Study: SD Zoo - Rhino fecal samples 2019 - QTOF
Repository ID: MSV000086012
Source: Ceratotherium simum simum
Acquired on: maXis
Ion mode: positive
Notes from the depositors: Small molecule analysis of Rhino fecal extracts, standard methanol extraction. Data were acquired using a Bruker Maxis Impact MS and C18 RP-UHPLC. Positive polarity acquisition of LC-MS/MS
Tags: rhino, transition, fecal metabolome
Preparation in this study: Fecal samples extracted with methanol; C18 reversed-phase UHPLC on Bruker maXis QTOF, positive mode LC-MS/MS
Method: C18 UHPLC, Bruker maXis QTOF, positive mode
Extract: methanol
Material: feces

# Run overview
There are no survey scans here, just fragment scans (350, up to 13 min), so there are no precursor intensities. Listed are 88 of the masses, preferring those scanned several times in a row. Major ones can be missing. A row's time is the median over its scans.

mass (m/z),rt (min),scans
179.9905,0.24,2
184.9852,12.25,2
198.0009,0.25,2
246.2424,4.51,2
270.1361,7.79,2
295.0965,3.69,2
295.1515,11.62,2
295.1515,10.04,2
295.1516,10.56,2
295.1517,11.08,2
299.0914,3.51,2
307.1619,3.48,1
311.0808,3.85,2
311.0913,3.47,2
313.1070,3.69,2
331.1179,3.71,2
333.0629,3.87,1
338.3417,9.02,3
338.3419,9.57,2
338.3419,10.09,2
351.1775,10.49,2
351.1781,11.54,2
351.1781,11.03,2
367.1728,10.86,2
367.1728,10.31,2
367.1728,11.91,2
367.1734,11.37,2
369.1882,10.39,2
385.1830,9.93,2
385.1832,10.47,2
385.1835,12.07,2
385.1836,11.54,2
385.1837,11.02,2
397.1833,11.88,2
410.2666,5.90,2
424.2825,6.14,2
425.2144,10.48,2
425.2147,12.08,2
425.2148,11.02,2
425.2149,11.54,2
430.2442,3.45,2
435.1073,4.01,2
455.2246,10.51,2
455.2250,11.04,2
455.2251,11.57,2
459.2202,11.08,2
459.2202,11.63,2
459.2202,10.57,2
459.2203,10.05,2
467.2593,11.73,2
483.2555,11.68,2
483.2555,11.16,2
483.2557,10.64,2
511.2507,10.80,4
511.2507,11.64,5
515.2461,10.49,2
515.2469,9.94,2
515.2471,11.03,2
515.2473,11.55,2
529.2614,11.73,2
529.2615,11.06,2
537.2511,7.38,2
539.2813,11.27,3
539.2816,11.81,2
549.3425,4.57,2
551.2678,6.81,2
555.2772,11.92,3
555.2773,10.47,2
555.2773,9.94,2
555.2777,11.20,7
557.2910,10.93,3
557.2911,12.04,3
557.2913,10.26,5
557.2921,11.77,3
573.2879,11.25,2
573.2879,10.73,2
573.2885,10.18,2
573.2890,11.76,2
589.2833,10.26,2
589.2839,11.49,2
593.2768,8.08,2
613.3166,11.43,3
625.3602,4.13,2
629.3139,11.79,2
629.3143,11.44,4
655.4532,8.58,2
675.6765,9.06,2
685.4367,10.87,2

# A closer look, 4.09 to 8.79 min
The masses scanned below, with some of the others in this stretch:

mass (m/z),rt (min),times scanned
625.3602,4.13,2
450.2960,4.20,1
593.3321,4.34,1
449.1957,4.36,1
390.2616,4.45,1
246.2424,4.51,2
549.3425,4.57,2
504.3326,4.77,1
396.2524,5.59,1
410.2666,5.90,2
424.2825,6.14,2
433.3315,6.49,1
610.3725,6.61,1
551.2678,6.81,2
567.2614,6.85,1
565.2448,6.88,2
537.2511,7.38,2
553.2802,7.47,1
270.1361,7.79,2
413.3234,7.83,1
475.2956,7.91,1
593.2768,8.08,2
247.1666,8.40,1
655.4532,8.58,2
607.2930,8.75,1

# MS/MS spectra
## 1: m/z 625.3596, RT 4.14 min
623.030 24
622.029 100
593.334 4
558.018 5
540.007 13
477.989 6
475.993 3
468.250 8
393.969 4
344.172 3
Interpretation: The ion is C34H49N4O7+. A better scan would help confirm this. Much of the strong signal is not assigned to this ion.

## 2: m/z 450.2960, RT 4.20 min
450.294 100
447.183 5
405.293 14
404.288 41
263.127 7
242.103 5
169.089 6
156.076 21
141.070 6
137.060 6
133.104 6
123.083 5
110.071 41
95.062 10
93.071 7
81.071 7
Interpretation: Likely formula C24H39N3O5 ([M+H]+, ion C24H40N3O5+). A better scan would help confirm this. Estimated probability 0.74.
Peak assignments:
  81.071 C6H9+
  110.071 C5H8N3+
  141.070 C11H9+
  156.076 C6H10N3O2+
  242.103 C11H16NO5+
  263.127 C15H19O4+
  404.288 C23H38N3O3+ (loss of CH2O2)
  450.294 C24H40N3O5+ (precursor)

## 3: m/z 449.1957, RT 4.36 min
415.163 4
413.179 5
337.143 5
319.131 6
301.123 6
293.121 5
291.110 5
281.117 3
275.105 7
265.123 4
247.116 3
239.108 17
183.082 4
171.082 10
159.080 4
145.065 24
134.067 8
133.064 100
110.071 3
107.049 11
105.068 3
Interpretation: Likely formula C27H28O6 ([M+H]+, ion C27H29O6+). Estimated probability 0.87.
Peak assignments:
  107.049 C7H7O+
  133.064 C9H9O+
  145.065 C10H9O+
  159.080 C11H11O+
  239.108 C16H15O2+
  275.105 C19H15O2+
  301.123 C21H17O2+
  319.131 C21H19O3+
  337.143 C21H21O4+

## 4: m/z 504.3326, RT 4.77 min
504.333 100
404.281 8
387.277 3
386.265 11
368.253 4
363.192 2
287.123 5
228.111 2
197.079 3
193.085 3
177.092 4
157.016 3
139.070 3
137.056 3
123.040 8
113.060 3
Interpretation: Tentative composition C27H47NNaO6+. A better scan would help confirm this. Estimated probability 0.69.
Peak assignments:
  113.060 C6H9O2+
  177.092 C11H13O2+
  287.123 C15H20NaO4+
  386.265 C22H37NNaO3+
  404.281 C24H38NO4+
  504.333 C27H47NNaO6+ (precursor)

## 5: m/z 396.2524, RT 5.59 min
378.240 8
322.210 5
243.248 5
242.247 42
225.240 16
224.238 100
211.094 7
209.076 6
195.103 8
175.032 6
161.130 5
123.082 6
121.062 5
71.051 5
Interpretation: Likely formula C18H38NO6P ([M+H]+, ion C18H39NO6P+). Estimated probability 0.79.
Peak assignments:
  224.238 C15H30N+
  242.247 C15H32NO+
  378.240 C18H37NO5P+ (loss of H2O)

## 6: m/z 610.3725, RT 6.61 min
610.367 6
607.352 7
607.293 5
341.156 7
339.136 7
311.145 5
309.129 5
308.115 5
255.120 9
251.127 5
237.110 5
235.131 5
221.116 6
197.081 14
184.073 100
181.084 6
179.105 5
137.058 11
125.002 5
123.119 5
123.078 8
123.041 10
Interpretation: A weak lead: PC 21:1;O2, C29H56NO10P, [M+H]+. Estimated probability 0.56.
Peak assignments:
  184.073 C5H15NO4P+
  221.116 C13H17O3+
  251.127 C14H19O4+
  610.367 C29H57NO10P+ (precursor)

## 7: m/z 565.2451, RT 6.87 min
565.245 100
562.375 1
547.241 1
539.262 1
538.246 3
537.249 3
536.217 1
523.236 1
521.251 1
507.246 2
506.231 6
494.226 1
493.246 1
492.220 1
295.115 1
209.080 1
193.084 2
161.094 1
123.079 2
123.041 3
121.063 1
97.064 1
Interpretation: Tentative composition C33H33N4O5+. Estimated probability 0.55.
Structure candidates for C33H32N4O5 [M+H]+, most likely first:
  C=CC1=C(C)c2nc1cc1[nH]c(cc3nc(cc4[nH]c([o+]2)c(C=C)c4C)C(C)=C3CCC(=O)O)c(CCC(=O)[O-])c1C, p=0.19
  none of these, p=0.81
Peak assignments:
  123.079 C8H11O+
  492.220 C32H30NO4+ (loss of CH3N3O)
  521.251 C32H33N4O3+ (loss of CO2)
  523.236 C31H31N4O4+ (loss of C2H2O)
  536.217 C32H30N3O5+ (loss of CH3N)
  537.249 C32H33N4O4+ (loss of CO)
  565.245 C33H33N4O5+ (precursor)

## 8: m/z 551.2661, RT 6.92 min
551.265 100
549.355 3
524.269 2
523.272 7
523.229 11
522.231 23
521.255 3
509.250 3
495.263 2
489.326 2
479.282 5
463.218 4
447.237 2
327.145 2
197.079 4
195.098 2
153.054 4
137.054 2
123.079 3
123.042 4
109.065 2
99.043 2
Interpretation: Tentative composition C33H35N4O4+. A better scan would help confirm this.

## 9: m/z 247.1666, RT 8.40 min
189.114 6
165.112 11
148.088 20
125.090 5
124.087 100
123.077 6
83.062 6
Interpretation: Tentative composition C12H19N6+. Estimated probability 0.74.
Peak assignments:
  124.087 C6H10N3+
  165.112 C8H13N4+ (loss of C4H6N2)
  189.114 C10H13N4+ (loss of C2H6N2)

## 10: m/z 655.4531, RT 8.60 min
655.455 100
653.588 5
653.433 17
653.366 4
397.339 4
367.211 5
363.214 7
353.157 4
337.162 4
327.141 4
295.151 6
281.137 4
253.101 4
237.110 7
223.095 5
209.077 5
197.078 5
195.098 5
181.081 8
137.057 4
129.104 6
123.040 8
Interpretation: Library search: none. No confident formula.

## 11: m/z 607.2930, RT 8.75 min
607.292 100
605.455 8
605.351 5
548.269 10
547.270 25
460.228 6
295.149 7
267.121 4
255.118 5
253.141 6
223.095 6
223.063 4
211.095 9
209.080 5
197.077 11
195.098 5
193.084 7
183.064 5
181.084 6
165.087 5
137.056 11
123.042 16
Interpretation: Tentative composition C36H39N4O5+. A better scan would help confirm this. Estimated probability 0.77.
Peak assignments:
  165.087 C5H13N2O4+
  211.095 C11H15O4+
  460.228 C32H30NO2+
  547.270 C34H35N4O3+ (loss of C2H4O2)
  607.292 C36H39N4O5+ (precursor)

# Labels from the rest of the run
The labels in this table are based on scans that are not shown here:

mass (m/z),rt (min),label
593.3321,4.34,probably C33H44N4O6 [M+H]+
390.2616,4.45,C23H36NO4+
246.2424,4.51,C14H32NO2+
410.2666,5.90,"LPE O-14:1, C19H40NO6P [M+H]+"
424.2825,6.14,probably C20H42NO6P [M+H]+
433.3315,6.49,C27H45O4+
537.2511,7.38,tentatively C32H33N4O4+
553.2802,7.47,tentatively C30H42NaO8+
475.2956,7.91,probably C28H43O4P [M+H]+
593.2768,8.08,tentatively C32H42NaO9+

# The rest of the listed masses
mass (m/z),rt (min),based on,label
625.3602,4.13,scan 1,probably C34H49N4O7+ (the spectrum may be mixed)
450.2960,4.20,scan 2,probably C24H39N3O5 [M+H]+
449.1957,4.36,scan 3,probably C27H28O6 [M+H]+
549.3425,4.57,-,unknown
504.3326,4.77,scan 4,tentatively C27H47NNaO6+
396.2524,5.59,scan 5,probably C18H38NO6P [M+H]+
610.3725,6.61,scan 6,"tentatively PC 21:1;O2, C29H56NO10P [M+H]+"
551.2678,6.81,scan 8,tentatively C33H35N4O4+
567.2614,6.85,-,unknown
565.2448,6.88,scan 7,tentatively C33H33N4O5+
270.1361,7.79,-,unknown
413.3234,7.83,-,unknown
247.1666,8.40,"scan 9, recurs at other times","tentatively C12H19N6+ (perhaps background, or a peak's tail)"
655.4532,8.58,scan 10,unknown
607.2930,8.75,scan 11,tentatively C36H39N4O5+